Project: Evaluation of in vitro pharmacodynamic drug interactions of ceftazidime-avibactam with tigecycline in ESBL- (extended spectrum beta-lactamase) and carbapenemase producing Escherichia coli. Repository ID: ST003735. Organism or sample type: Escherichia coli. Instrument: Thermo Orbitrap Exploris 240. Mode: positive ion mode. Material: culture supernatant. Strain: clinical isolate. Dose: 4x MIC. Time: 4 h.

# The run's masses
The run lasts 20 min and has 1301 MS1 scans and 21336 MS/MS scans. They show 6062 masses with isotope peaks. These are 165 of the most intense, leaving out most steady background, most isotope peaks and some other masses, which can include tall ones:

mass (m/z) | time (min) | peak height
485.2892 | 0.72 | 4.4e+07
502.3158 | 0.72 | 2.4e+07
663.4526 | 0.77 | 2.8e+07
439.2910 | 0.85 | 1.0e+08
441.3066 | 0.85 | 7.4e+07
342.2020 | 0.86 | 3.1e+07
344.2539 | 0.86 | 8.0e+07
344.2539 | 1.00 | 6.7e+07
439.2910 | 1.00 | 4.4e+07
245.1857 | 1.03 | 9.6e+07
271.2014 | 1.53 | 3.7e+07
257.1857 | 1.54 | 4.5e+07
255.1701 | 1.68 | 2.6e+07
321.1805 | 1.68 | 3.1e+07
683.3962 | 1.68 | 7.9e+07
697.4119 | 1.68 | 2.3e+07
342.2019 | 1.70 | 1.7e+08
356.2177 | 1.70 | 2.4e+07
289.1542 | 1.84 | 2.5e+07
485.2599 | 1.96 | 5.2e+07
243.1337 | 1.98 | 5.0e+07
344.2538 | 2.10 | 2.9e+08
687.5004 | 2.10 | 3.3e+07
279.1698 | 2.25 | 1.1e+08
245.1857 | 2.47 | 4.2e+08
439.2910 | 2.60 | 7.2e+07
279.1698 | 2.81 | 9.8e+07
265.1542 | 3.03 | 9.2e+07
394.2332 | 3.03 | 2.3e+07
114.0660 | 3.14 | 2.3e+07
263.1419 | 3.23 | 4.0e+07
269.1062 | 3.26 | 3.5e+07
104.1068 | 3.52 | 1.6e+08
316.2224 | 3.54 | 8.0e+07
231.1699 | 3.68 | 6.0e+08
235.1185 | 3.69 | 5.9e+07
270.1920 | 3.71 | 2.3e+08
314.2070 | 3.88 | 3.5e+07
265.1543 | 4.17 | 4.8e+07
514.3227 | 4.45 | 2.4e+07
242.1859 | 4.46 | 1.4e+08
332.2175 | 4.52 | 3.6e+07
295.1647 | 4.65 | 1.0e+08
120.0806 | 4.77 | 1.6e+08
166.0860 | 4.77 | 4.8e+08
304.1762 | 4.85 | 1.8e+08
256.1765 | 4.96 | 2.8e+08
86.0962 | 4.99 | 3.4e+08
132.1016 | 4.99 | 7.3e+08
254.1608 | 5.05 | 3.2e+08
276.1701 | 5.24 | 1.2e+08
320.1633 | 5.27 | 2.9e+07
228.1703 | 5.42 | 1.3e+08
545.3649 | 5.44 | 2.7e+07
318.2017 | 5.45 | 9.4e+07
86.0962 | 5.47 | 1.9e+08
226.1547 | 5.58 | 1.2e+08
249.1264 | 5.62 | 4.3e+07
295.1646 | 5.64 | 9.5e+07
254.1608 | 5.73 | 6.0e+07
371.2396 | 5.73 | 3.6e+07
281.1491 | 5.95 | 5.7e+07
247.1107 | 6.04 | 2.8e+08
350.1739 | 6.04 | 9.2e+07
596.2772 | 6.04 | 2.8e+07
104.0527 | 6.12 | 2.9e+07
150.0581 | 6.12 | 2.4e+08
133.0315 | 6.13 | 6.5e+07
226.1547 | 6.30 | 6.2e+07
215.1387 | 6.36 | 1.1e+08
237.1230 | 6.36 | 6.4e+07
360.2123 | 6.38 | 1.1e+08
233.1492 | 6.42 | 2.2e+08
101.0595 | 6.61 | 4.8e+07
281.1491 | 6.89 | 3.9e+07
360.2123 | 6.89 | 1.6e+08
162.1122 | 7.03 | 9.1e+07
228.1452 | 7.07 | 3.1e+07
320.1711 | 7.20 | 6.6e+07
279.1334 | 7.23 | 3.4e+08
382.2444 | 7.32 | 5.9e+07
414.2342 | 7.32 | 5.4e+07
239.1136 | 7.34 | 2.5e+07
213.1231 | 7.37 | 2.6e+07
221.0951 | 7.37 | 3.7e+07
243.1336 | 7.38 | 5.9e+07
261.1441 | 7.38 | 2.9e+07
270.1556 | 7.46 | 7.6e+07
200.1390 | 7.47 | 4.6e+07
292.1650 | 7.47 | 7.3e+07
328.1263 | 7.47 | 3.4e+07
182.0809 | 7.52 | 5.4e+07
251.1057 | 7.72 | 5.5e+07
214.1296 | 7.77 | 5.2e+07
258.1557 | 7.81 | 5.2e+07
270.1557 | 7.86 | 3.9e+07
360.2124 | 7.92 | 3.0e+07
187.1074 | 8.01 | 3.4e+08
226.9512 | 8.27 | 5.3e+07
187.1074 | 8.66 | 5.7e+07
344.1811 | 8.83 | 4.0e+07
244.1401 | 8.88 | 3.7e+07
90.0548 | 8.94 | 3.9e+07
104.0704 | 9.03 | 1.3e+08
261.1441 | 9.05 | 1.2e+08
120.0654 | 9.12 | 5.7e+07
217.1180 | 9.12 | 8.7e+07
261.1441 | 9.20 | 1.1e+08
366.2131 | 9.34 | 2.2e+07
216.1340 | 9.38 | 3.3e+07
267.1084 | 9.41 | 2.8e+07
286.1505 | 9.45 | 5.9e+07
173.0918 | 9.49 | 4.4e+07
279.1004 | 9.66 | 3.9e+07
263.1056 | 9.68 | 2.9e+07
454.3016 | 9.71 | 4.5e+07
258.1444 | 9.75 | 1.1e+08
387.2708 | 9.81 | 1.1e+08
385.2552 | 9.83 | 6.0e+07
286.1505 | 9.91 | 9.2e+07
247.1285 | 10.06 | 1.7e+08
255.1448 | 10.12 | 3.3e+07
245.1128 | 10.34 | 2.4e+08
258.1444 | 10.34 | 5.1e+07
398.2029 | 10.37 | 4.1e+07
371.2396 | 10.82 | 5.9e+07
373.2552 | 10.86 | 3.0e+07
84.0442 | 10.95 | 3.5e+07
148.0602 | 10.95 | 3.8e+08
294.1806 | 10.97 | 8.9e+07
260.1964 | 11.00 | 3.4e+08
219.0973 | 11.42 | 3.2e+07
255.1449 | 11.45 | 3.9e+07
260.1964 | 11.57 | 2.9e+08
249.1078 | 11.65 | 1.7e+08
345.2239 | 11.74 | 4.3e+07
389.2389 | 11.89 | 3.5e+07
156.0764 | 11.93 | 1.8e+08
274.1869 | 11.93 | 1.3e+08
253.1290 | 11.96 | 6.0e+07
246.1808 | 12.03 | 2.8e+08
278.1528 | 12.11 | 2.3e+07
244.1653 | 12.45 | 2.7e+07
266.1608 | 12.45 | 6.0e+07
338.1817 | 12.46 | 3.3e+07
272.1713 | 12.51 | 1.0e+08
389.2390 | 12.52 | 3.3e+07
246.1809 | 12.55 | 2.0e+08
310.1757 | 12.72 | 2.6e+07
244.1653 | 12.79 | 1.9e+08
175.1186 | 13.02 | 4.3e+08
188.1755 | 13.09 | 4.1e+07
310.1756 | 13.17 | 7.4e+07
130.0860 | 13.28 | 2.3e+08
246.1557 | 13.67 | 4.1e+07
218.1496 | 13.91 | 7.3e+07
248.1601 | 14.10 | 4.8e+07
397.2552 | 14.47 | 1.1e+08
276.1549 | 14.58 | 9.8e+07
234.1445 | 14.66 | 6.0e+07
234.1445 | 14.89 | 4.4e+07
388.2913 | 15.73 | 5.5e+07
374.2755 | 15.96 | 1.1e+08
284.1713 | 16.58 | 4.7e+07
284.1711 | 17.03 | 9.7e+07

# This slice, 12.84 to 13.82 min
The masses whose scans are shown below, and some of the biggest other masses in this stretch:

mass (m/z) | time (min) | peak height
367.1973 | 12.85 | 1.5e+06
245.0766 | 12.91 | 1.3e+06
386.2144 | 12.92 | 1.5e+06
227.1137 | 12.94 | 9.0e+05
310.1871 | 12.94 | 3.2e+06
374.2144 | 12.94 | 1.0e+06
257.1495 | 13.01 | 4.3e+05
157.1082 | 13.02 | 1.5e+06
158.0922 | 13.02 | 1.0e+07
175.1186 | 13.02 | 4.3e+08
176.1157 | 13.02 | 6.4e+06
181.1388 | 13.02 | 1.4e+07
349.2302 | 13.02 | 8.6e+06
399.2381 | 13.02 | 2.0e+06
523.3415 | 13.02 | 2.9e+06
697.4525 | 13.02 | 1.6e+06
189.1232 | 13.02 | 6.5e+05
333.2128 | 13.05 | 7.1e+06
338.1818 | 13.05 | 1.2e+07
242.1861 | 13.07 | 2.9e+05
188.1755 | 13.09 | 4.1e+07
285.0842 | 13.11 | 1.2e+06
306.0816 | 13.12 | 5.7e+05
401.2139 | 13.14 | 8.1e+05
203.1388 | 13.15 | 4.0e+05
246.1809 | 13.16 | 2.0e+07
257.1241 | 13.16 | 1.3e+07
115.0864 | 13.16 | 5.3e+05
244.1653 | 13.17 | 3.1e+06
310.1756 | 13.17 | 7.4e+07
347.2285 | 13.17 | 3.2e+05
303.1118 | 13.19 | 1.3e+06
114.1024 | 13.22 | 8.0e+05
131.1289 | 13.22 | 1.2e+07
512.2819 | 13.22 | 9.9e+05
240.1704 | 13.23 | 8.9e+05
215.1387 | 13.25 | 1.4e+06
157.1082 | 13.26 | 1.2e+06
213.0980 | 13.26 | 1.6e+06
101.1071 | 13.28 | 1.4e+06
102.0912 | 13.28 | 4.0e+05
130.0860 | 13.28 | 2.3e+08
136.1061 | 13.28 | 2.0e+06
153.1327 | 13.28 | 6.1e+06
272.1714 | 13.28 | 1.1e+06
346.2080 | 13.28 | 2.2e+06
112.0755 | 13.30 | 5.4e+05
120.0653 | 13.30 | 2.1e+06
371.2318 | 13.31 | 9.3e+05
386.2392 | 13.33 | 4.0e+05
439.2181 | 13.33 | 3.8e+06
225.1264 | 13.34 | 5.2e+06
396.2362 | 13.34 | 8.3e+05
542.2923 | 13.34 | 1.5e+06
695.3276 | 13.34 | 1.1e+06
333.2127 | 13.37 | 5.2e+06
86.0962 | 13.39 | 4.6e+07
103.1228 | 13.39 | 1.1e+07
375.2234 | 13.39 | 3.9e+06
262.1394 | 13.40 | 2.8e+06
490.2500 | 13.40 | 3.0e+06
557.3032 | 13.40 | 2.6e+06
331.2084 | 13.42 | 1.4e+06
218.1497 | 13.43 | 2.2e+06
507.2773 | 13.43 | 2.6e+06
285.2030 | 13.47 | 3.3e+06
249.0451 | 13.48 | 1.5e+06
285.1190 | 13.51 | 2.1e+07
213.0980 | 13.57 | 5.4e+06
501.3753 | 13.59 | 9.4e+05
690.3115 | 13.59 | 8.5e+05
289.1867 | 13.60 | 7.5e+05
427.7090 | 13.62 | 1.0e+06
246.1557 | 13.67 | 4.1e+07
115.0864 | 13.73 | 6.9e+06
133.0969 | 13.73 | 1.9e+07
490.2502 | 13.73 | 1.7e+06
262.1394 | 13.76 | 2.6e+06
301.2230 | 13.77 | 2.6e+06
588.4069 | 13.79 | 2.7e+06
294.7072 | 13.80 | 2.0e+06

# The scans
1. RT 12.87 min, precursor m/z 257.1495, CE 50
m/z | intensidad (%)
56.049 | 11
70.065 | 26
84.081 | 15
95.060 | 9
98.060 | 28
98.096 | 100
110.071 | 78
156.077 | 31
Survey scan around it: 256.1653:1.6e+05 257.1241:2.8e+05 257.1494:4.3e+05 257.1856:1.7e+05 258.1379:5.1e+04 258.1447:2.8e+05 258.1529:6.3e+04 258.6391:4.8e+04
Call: Composition C12H21N2O4+; not identified further. Confidence 0.99.
Ranked candidates for C12H20N2O4 [M+H]+: CCC(C)C(NC(=O)CN1CCCC1=O)C(=O)O: 10%; CC(C)CC(NC(=O)C1CCCN1C=O)C(=O)O (in silico): 6%; CCC(C)C(NC(=O)C1CCCN1C=O)C(=O)O (in silico): 5%; CC(C)CC(NC(=O)CN1CCCC1=O)C(=O)O: 3%; none of these: 76%
Fragment ions: 56.049: C3H6N+; 70.065: C4H8N+; 84.081: C5H10N+; 95.060: C5H7N2+; 98.060: C5H8NO+; 98.096: C6H12N+

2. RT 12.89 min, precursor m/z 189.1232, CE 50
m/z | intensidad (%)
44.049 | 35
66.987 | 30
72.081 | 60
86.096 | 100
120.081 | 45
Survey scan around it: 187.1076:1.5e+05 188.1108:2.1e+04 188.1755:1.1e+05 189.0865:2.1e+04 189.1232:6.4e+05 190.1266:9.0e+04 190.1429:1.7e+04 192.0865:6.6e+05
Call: Composition C8H17N2O3+; not identified further. May be an in-source fragment. Confidence 1.00.
Fragment ions: 44.049: C2H6N+; 72.081: C4H10N+; 86.096: C5H12N+

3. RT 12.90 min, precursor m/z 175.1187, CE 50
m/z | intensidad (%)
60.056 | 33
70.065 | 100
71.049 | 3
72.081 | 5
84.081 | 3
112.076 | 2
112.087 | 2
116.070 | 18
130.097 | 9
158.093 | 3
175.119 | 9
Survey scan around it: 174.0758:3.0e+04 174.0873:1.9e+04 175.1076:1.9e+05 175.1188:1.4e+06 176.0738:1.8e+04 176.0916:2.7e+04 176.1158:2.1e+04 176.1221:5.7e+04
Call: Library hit: Arginine; C6H14N4O2; [M+H]+; N=C(N)NCCCC(N)C(=O)O.
Fragment ions: 70.065: C4H8N+; 71.049: C4H7O+; 72.081: C4H10N+; 112.087: C5H10N3+ (CH5NO2 lost); 116.070: C5H10NO2+ (piece *CCCC(N)C(=O)O); 130.097: C5H12N3O+ (CH3NO lost); 158.093: C6H12N3O2+ (NH3 lost); 175.119: C6H15N4O2+ (precursor)

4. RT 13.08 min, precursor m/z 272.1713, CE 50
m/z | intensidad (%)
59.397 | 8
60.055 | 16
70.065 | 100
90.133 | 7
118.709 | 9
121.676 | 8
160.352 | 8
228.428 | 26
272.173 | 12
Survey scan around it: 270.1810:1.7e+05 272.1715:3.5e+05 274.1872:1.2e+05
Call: C11H22N5O3+; most likely C11H21N5O3 as [M+H]+. No structure assigned. Confidence 0.92. Class: Carboxylic acids and derivatives. This scan alone may not settle the call.
Ranked candidates for C11H21N5O3 [M+H]+: NC(N)=NCCCC(N)C(=O)N1CCCC1C(=O)O: 36%; Prolylarginine, N=C(N)NCCCC(NC(=O)C1CCCN1)C(=O)O: 6%; none of these: 58%
Fragment ions: 70.065: C4H8N+; 272.173: C11H22N5O3+ (precursor)

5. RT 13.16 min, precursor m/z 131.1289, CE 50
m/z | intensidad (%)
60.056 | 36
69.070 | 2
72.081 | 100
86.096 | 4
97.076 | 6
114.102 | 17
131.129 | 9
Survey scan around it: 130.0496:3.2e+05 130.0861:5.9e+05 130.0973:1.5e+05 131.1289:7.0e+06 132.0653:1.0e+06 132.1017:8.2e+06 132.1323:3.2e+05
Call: [M+H]+ of C5H14N4: Agmatine, N=C(N)NCCCCN. Confidence 0.95.
Ranked candidates for C5H14N4 [M+H]+: Agmatine, N=C(N)NCCCCN: 95%; none of these: 5%
Fragment ions: 72.081: C4H10N+ (piece *CCCCN); 114.102: C5H12N3+ (NH3 lost); 131.129: C5H15N4+ (precursor)

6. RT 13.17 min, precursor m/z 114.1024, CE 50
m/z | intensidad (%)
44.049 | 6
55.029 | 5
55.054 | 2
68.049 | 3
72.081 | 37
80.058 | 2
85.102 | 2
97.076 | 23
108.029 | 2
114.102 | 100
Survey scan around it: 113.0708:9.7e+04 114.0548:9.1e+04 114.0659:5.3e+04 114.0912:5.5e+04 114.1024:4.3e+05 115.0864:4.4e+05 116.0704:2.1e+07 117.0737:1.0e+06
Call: Comes out with scan 5, and together they fit one molecule, C5H14N4, as [M+H]+ there and [M+H-NH3]+ here. That would make the ion C5H12N3+.
Fragment ions: 44.049: C2H6N+ (C3H6N2 lost); 55.029: C2H3N2+ (C3H9N lost); 55.054: C4H7+ (CH5N3 lost); 68.049: C4H6N+ (CH6N2 lost); 72.081: C4H10N+ (CH2N2 lost); 97.076: C5H9N2+ (NH3 lost); 114.102: C5H12N3+ (precursor)

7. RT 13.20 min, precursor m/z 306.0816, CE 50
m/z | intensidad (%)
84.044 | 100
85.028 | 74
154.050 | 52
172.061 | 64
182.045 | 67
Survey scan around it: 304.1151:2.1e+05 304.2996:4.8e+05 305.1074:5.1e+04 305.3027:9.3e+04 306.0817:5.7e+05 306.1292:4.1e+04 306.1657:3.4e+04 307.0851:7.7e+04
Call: Tentative composition C11H16NO9+. Confidence 0.69.
Fragment ions: 84.044: C4H6NO+; 85.028: C4H5O2+; 154.050: C7H8NO3+; 172.061: C7H10NO4+; 182.045: C8H8NO4+

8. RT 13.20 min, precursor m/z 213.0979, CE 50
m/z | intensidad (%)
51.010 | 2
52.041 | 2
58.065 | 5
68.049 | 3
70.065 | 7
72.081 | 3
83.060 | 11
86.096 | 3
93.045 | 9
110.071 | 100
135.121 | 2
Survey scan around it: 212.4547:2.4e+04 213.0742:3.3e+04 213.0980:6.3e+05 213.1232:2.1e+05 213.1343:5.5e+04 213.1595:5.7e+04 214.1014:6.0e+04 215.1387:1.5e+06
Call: Tentatively Histidylglycine, NC(Cc1c[nH]cn1)C(=O)NCC(=O)O or a related isomer (C8H12N4O3, [M+H]+). Confidence 0.69.
Fragment ions: 58.065: C3H8N+; 70.065: C4H8N+; 83.060: C4H7N2+; 93.045: C5H5N2+; 110.071: C5H8N3+

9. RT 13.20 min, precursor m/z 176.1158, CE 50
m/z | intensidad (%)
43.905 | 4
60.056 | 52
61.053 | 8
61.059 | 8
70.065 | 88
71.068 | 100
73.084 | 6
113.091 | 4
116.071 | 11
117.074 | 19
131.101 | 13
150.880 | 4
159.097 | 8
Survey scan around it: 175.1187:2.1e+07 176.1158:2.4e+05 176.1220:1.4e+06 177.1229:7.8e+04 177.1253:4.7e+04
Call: By mass alone: 116.071 C5H10NO2+, 70.065 C4H8N+. The spectrum may be mixed.

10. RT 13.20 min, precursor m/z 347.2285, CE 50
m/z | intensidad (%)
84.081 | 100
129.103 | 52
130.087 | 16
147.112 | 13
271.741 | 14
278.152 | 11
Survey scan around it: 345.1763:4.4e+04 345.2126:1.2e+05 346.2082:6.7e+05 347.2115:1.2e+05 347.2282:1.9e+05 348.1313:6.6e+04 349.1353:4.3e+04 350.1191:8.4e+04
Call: Tentatively Lys-Leu-Ser, CC(C)CC(NC(=O)C(N)CCCCN)C(=O)NC(CO)C(=O)O or a related isomer (C15H30N4O5, [M+H]+). Confidence 0.51.
Ranked candidates for C15H30N4O5 [M+H]+: Lys-Leu-Ser, CC(C)CC(NC(=O)C(N)CCCCN)C(=O)NC(CO)C(=O)O: 20%; Lys-Ile-Ser, CCC(C)C(NC(=O)C(N)CCCCN)C(=O)NC(CO)C(=O)O: 5%; none of these: 75%
Fragment ions: 84.081: C5H10N+; 129.103: C6H13N2O+; 130.087: C6H12NO2+; 147.112: C6H15N2O2+

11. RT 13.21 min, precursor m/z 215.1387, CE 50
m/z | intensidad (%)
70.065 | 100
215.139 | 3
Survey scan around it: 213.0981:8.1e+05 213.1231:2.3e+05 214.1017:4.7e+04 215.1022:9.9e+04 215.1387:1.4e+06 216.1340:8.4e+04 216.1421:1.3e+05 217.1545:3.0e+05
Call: Likely H-Pro-Val-OH, CC(C)C(NC(=O)C1CCCN1)C(=O)O or a close isomer (C10H18N2O3, [M+H]+). Confidence 0.77.
Fragment ions: 70.065: C4H8N+; 215.139: C10H19N2O3+ (precursor)

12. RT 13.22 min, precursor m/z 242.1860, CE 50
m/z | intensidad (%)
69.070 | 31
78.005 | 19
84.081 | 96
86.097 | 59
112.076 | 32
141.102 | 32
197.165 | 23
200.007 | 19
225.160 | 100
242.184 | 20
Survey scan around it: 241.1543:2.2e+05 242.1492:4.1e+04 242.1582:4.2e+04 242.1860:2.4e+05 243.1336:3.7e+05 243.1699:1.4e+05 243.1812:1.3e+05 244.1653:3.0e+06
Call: C12H24N3O2+; most likely C12H23N3O2 as [M+H]+. No structure assigned. Confidence 0.72.
Ranked candidates for C12H23N3O2 [M+H]+: 3-(4-aminobutyl)-6-(2-methylpropyl)piperazine-2,5-dione, CC(C)CC1NC(=O)C(CCCCN)NC1=O: 34%; 3-(4-aminobutyl)-6-[(2S)-butan-2-yl]piperazine-2,5-dione, CCC(C)C1NC(=O)C(CCCCN)NC1=O (in silico): 12%; none of these: 54%
Fragment ions: 69.070: C5H9+; 84.081: C5H10N+; 86.097: C5H12N+; 112.076: C6H10NO+; 141.102: C7H13N2O+; 197.165: C11H21N2O+ (CH3NO lost); 242.184: C12H24N3O2+ (precursor)

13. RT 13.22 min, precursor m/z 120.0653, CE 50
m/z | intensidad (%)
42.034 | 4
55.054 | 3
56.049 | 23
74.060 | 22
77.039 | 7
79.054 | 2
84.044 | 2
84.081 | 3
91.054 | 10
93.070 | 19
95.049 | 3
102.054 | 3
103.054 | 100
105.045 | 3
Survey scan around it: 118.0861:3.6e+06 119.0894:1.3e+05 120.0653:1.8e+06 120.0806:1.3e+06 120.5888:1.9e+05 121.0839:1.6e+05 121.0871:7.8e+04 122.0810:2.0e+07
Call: Composition C4H10NO3+; not identified further.

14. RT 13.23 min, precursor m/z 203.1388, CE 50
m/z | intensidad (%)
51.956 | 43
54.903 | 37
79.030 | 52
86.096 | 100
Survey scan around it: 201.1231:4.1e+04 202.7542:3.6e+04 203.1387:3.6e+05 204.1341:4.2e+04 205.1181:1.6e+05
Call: Tentative composition C9H19N2O3+.

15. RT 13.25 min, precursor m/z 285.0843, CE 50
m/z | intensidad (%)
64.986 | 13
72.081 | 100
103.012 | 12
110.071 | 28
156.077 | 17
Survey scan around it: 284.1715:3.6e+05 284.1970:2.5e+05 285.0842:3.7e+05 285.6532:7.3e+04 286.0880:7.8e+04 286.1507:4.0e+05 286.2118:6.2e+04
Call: C8H18N2O7P+; most likely C8H17N2O7P as [M+H]+. No structure assigned. This scan alone may not settle the call. Confidence 0.90.
Ranked candidates for C8H17N2O7P [M+H]+: CC(C)C(N)C(=O)NC(COP(=O)(O)O)C(=O)O (in silico): 19%; none of these: 81%
Fragment ions: 72.081: C4H10N+

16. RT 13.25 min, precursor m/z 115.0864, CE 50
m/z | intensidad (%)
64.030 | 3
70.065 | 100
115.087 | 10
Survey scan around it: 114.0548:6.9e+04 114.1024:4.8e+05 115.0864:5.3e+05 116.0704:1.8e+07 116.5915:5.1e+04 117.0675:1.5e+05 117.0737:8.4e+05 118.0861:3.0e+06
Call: Composition C5H11N2O+; not identified further. This scan alone may not settle the call. Confidence 0.98.
Fragment ions: 70.065: C4H8N+ (CH3NO lost); 115.087: C5H11N2O+ (precursor)

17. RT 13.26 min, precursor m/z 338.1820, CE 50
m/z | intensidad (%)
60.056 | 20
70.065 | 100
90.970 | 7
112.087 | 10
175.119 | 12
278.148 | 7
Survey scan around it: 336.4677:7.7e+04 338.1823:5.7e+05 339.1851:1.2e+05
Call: Tentatively Arginyltyrosine, N=C(N)NCCCC(N)C(=O)NC(Cc1ccc(O)cc1)C(=O)O or a related isomer (C15H23N5O4, [M+H]+). Confidence 0.51.
Ranked candidates for C15H23N5O4 [M+H]+: Arginyltyrosine, N=C(N)NCCCC(N)C(=O)NC(Cc1ccc(O)cc1)C(=O)O: 17%; Kyotorphin, N=C(N)NCCCC(NC(=O)C(N)Cc1ccc(O)cc1)C(=O)O: 10%; none of these: 73%
Fragment ions: 70.065: C4H8N+; 112.087: C5H10N3+; 175.119: C6H15N4O2+

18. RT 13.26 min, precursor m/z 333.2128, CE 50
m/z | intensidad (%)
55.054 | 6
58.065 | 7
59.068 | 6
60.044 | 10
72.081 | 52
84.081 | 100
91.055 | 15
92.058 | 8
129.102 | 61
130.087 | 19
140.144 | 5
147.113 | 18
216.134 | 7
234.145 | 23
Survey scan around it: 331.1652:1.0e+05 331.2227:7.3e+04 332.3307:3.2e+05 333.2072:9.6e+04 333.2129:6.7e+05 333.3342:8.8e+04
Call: Tentatively valylseryllysine, CC(C)C(N)C(=O)NC(CO)C(=O)NC(CCCCN)C(=O)O or a related isomer (C14H28N4O5, [M+H]+). Confidence 0.59.
Fragment ions: 55.054: C4H7+; 58.065: C3H8N+; 60.044: C2H6NO+; 72.081: C4H10N+; 84.081: C5H10N+; 91.055: C7H7+; 129.102: C6H13N2O+; 130.087: C6H12NO2+; 147.113: C6H15N2O2+; 216.134: C9H18N3O3+; 234.145: C9H20N3O4+ (C5H9NO lost)

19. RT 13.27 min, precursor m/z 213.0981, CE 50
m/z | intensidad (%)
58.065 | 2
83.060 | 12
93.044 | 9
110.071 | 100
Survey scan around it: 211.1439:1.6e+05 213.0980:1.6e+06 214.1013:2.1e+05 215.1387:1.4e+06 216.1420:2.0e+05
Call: Likely Histidylglycine, NC(Cc1c[nH]cn1)C(=O)NCC(=O)O or a close isomer (C8H12N4O3, [M+H]+). Confidence 0.71.
Fragment ions: 83.060: C4H7N2+; 93.044: C5H5N2+; 110.071: C5H8N3+

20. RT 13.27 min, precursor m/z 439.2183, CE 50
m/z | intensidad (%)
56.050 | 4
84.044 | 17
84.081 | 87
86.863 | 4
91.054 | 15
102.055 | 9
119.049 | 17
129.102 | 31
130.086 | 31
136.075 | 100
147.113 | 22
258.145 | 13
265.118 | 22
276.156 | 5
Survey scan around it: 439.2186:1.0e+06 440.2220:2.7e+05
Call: Likely Tyr-Glu-Lys, NCCCCC(NC(=O)C(CCC(=O)O)NC(=O)C(N)Cc1ccc(O)cc1)C(=O)O or a close isomer (C20H30N4O7, [M+H]+). Confidence 0.71. Class: Polypeptides.
Fragment ions: 56.050: C3H6N+; 84.044: C4H6NO+; 84.081: C5H10N+; 91.054: C7H7+; 102.055: C4H8NO2+; 119.049: C8H7O+; 129.102: C6H13N2O+; 130.086: C6H12NO2+; 136.075: C8H10NO+; 147.113: C6H15N2O2+; 258.145: C11H20N3O4+; 265.118: C13H17N2O4+

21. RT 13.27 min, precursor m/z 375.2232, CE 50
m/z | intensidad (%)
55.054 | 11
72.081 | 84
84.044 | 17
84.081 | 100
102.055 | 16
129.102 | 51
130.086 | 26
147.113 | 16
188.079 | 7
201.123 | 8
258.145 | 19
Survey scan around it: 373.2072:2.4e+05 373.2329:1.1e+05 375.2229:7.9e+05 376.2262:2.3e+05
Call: Tentatively glutamylvalyllysine, CC(C)C(NC(=O)C(N)CCC(=O)O)C(=O)NC(CCCCN)C(=O)O or a related isomer (C16H30N4O6, [M+H]+). Confidence 0.53. Class: Polypeptides.
Ranked candidates for C16H30N4O6 [M+H]+: glutamylvalyllysine, CC(C)C(NC(=O)C(N)CCC(=O)O)C(=O)NC(CCCCN)C(=O)O: 34%; none of these: 66%
Fragment ions: 55.054: C4H7+; 72.081: C4H10N+; 84.044: C4H6NO+; 84.081: C5H10N+; 102.055: C4H8NO2+; 129.102: C6H13N2O+; 130.086: C6H12NO2+; 147.113: C6H15N2O2+; 201.123: C9H17N2O3+; 258.145: C11H20N3O4+

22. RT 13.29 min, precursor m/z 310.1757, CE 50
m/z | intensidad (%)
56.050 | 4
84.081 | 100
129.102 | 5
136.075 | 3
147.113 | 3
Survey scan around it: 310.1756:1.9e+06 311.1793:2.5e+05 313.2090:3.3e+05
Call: Tentatively H-Lys-Tyr-OH, NCCCCC(N)C(=O)NC(Cc1ccc(O)cc1)C(=O)O or a related isomer (C15H23N3O4, [M+H]+). Confidence 0.53.
Ranked candidates for C15H23N3O4 [M+H]+: H-Lys-Tyr-OH, NCCCCC(N)C(=O)NC(Cc1ccc(O)cc1)C(=O)O: 47%; tyrosyllysine, NCCCCC(NC(=O)C(N)Cc1ccc(O)cc1)C(=O)O: 7%; none of these: 46%
Fragment ions: 84.081: C5H10N+; 129.102: C6H13N2O+

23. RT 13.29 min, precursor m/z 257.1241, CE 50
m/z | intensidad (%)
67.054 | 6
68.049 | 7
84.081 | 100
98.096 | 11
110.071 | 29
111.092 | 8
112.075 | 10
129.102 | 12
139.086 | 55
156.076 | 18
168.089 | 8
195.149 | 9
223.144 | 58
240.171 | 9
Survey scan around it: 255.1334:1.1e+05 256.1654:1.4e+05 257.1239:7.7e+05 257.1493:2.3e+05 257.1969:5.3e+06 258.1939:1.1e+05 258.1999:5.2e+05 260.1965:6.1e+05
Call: C10H17N4O4+; most likely C10H16N4O4 as [M+H]+. No structure assigned. This scan alone may not settle the call. Confidence 0.93. The spectrum may be mixed.
Ranked candidates for C10H16N4O4 [M+H]+: Thr-His, CC(O)C(N)C(=O)NC(Cc1cnc[nH]1)C(=O)O: 21%; none of these: 79%
Fragment ions: 67.054: C5H7+; 68.049: C4H6N+; 84.081: C5H10N+; 98.096: C6H12N+; 110.071: C5H8N3+; 111.092: C6H11N2+; 112.075: C6H10NO+; 129.102: C6H13N2O+; 139.086: C7H11N2O+; 156.076: C6H10N3O2+

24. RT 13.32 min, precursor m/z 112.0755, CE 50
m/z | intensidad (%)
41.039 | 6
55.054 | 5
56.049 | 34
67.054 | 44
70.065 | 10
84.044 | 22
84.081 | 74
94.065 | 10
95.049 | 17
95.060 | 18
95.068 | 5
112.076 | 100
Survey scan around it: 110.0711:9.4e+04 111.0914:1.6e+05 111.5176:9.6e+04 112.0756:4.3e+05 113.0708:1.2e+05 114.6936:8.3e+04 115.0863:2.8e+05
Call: Composition C6H10NO+; not identified further. Confidence 1.00.
Fragment ions: 41.039: C3H5+ (C3H5NO lost); 55.054: C4H7+ (C2H3NO lost); 56.049: C3H6N+ (C3H4O lost); 67.054: C5H7+ (CH3NO lost); 70.065: C4H8N+ (C2H2O lost); 84.044: C4H6NO+ (C2H4 lost); 84.081: C5H10N+ (CO lost); 94.065: C6H8N+ (H2O lost); 95.049: C6H7O+ (NH3 lost); 112.076: C6H10NO+ (precursor)

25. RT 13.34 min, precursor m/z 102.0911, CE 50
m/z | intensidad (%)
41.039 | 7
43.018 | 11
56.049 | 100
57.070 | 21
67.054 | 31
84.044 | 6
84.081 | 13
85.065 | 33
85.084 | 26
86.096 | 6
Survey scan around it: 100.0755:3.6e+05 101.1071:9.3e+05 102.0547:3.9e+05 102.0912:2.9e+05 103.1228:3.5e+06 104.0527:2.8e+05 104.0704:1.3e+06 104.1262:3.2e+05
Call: Composition C5H12NO+; not identified further. Confidence 1.00.
Fragment ions: 41.039: C3H5+ (C2H7NO lost); 43.018: C2H3O+ (C3H9N lost); 56.049: C3H6N+ (C2H6O lost); 57.070: C4H9+ (CH3NO lost); 67.054: C5H7+ (H2O + NH3 lost); 84.081: C5H10N+ (H2O lost); 85.065: C5H9O+ (NH3 lost)

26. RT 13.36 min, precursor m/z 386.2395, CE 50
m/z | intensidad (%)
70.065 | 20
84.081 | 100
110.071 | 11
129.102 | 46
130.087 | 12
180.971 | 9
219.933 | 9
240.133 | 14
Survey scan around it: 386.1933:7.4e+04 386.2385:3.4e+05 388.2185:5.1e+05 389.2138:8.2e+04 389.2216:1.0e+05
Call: C17H32N5O5+; most likely C17H31N5O5 as [M+H]+. No structure assigned. Confidence 0.92.
Fragment ions: 70.065: C4H8N+; 84.081: C5H10N+; 110.071: C5H8N3+; 129.102: C6H13N2O+; 130.087: C6H12NO2+; 240.133: C11H18N3O3+

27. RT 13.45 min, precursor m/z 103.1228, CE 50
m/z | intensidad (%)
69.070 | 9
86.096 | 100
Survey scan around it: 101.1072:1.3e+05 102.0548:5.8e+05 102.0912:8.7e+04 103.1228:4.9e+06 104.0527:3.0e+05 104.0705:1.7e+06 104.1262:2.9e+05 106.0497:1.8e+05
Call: [M+H]+ of C5H14N2: Cadaverine, NCCCCCN. Confidence 0.91.
Ranked candidates for C5H14N2 [M+H]+: Cadaverine, NCCCCCN: 91%; none of these: 9%
Fragment ions: 86.096: C5H12N+ (NH3 lost)

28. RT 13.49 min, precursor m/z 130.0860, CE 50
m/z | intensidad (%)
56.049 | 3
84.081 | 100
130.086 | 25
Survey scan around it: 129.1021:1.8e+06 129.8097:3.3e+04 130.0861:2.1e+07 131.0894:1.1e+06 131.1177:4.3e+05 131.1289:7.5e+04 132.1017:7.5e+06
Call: Composition C6H12NO2+; not identified further. May be an in-source fragment. Confidence 1.00.
Fragment ions: 84.081: C5H10N+ (CH2O2 lost); 130.086: C6H12NO2+ (precursor)

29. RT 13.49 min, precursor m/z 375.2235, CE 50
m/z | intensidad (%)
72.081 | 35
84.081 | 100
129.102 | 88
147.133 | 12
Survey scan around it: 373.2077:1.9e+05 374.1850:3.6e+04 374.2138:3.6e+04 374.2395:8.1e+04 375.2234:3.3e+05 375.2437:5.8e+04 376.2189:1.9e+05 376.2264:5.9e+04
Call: C16H31N4O6+; most likely C16H30N4O6 as [M+H]+. No structure assigned. Confidence 0.98.
Fragment ions: 72.081: C4H10N+; 84.081: C5H10N+; 129.102: C6H13N2O+

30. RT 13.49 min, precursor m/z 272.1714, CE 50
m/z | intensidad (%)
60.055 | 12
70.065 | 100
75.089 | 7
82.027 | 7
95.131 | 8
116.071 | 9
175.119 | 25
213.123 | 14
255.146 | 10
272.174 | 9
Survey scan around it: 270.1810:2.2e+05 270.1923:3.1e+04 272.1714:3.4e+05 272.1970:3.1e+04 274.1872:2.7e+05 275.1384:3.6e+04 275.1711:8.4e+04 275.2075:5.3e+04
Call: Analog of 2-(2-amino-5-carbamimidamidopentanamido)-3-methylpentanoic acid (CCC(C)C(NC(=O)C(N)CCCN=C(N)N)C(=O)O); mass difference -16.0313, -CH4. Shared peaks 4, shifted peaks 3. Formula C11H21N5O3, [M+H]+. Treat the relationship as a lead only.
Fragment ions: 70.065: C4H8N+; 116.071: C5H10NO2+; 175.119: C6H15N4O2+ (C5H7NO lost); 213.123: C10H17N2O3+ (CH5N3 lost); 272.174: C11H22N5O3+ (precursor)

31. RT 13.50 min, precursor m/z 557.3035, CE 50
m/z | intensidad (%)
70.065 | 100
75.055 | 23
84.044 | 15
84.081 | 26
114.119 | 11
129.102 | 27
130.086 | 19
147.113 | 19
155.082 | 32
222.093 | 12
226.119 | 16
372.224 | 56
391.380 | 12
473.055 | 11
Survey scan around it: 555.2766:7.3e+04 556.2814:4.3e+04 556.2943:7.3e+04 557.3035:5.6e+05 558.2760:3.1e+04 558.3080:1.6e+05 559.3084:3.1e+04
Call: C23H41N8O8+; most likely C23H40N8O8 as [M+H]+. No structure assigned. Confidence 0.96.
Ranked candidates for C23H40N8O8 [M+H]+: CC(NC(=O)CNC(=O)C1CCCN1C(=O)C(CCC(N)=O)NC(=O)CN)C(=O)NC(CCCCN)C(=O)O (in silico): 16%; none of these: 84%
Fragment ions: 70.065: C4H8N+; 75.055: C2H7N2O+; 84.044: C4H6NO+; 84.081: C5H10N+; 129.102: C6H13N2O+; 130.086: C6H12NO2+; 147.113: C6H15N2O2+; 155.082: C7H11N2O2+; 372.224: C16H30N5O5+

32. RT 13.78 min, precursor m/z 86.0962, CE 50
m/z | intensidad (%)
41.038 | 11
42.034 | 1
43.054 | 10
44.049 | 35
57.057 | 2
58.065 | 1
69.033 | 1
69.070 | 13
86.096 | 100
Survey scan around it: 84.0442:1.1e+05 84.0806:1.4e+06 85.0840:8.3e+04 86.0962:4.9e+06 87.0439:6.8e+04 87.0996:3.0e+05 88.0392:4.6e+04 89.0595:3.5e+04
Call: This mass peaks at the same time as that of scan 27, and together they fit one molecule, C5H14N2, as [M+H]+ there and [M+H-NH3]+ here. That would make the ion C5H12N+.
Fragment ions: 41.038: C3H5+ (C2H7N lost); 43.054: C3H7+ (C2H5N lost); 44.049: C2H6N+ (C3H6 lost); 69.070: C5H9+ (NH3 lost); 86.096: C5H12N+ (precursor)

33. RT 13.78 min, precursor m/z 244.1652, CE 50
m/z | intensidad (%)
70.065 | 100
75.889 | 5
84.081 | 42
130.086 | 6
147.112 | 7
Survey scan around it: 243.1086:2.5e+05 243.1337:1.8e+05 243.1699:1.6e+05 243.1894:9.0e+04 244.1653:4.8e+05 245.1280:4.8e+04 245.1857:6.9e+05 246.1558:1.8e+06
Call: Composition C11H22N3O3+; not identified further. May be an in-source fragment. Confidence 1.00.
Fragment ions: 70.065: C4H8N+; 84.081: C5H10N+; 130.086: C6H12NO2+; 147.112: C6H15N2O2+ (C5H7NO lost)

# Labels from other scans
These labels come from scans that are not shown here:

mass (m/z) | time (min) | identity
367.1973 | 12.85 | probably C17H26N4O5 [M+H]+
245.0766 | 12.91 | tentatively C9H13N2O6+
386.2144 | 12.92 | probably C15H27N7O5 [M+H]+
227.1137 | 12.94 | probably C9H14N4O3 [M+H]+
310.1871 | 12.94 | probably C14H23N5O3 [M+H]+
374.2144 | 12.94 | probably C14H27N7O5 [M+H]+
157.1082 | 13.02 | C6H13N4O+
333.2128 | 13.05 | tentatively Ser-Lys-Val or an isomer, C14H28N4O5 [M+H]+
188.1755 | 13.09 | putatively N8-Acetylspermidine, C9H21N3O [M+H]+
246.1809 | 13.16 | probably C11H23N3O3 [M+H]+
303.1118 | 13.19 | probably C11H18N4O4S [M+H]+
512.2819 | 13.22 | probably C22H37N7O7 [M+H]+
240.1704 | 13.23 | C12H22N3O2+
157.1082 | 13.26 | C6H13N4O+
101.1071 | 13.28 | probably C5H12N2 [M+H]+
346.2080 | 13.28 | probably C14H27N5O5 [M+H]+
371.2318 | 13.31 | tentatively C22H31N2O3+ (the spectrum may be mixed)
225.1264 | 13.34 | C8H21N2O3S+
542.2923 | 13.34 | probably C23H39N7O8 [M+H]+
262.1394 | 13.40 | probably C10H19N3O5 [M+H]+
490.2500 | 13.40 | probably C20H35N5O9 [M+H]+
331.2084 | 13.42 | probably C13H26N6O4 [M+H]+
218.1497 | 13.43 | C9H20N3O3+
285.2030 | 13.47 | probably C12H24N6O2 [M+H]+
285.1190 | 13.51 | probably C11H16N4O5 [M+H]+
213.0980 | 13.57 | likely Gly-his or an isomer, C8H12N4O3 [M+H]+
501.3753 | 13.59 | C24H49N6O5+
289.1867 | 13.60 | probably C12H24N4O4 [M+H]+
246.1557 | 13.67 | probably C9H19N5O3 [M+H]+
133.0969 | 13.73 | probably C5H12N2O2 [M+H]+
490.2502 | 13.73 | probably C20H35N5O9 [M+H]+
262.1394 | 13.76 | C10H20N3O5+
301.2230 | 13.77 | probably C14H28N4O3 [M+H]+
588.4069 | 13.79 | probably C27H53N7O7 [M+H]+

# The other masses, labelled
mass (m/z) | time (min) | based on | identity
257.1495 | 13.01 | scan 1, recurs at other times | C12H21N2O4+ (perhaps background, or a peak's tail)
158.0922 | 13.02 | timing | probably [M+H-NH3]+ of the molecule that gives 175.1186 (putatively Arginine)
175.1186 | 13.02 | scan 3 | putatively Arginine, C6H14N4O2 [M+H]+
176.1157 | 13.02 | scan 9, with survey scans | probably an isotope peak of 175.1186
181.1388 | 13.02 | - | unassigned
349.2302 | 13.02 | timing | probably [2M+H]+ of the molecule that gives 175.1186 (putatively Arginine)
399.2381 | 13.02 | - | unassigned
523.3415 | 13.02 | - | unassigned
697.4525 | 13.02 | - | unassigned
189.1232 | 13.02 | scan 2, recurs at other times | C8H17N2O3+ (perhaps background, or a peak's tail)
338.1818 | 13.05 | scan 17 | tentatively Arginyltyrosine or an isomer, C15H23N5O4 [M+H]+
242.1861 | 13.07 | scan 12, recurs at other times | probably C12H23N3O2 [M+H]+ (perhaps background, or a peak's tail)
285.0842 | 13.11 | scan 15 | probably C8H17N2O7P [M+H]+
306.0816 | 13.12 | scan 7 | tentatively C11H16NO9+
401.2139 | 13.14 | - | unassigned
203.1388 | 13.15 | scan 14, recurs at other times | tentatively C9H19N2O3+ (perhaps background, or a peak's tail)
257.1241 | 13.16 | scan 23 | probably C10H16N4O4 [M+H]+ (the spectrum may be mixed)
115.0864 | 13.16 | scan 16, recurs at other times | probably C5H11N2O+ (perhaps background, or a peak's tail)
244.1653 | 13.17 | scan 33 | C11H22N3O3+
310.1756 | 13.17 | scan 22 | tentatively H-Lys-Tyr-OH or an isomer, C15H23N3O4 [M+H]+
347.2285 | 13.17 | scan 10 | tentatively Lys-Leu-Ser or an isomer, C15H30N4O5 [M+H]+
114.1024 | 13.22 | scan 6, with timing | probably [M+H-NH3]+ of the molecule that gives 131.1289 (Agmatine)
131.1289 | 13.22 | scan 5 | Agmatine, C5H14N4 [M+H]+
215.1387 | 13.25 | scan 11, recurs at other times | likely H-Pro-Val-OH or an isomer, C10H18N2O3 [M+H]+ (perhaps background, or a peak's tail)
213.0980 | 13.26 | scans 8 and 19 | likely Histidylglycine or an isomer, C8H12N4O3 [M+H]+
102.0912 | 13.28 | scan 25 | C5H12NO+
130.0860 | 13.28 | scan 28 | C6H12NO2+
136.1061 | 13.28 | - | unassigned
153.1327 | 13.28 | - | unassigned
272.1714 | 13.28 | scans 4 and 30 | probably C11H21N5O3 [M+H]+
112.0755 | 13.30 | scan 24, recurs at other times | C6H10NO+ (perhaps background, or a peak's tail)
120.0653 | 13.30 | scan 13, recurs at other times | probably C4H10NO3+ (perhaps background, or a peak's tail)
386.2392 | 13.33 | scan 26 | probably C17H31N5O5 [M+H]+
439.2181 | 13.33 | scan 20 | likely Tyr-Glu-Lys or an isomer, C20H30N4O7 [M+H]+
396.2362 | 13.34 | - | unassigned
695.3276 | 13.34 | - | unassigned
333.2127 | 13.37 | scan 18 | tentatively valylseryllysine or an isomer, C14H28N4O5 [M+H]+
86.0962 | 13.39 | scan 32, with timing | probably [M+H-NH3]+ of the molecule that gives 103.1228 (Cadaverine)
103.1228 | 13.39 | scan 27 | Cadaverine, C5H14N2 [M+H]+
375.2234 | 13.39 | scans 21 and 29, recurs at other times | tentatively glutamylvalyllysine or an isomer, C16H30N4O6 [M+H]+ (perhaps background, or a peak's tail)
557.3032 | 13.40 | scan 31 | probably C23H40N8O8 [M+H]+
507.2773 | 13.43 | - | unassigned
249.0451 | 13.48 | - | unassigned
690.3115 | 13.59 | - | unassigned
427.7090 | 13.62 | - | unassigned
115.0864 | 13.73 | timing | probably [M+H-H2O]+ of the molecule that gives 133.0969 (C5H12N2O2)
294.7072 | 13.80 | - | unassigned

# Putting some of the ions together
- At 13.02 min, 3 masses probably come from one molecule, putatively Arginine (C6H14N4O2): 175.1186 [M+H]+, 349.2302 [2M+H]+ and 158.0922 [M+H-NH3]+.
- At 13.22 min, 2 masses probably come from one molecule, Agmatine (C5H14N4): 131.1289 [M+H]+ and 114.1024 [M+H-NH3]+.
- At 13.39 min, 2 masses probably come from one molecule, Cadaverine (C5H14N2): 103.1228 [M+H]+ and 86.0962 [M+H-NH3]+.
- At 13.73 min, 2 masses probably come from one molecule, C5H12N2O2: 133.0969 [M+H]+ and 115.0864 [M+H-H2O]+.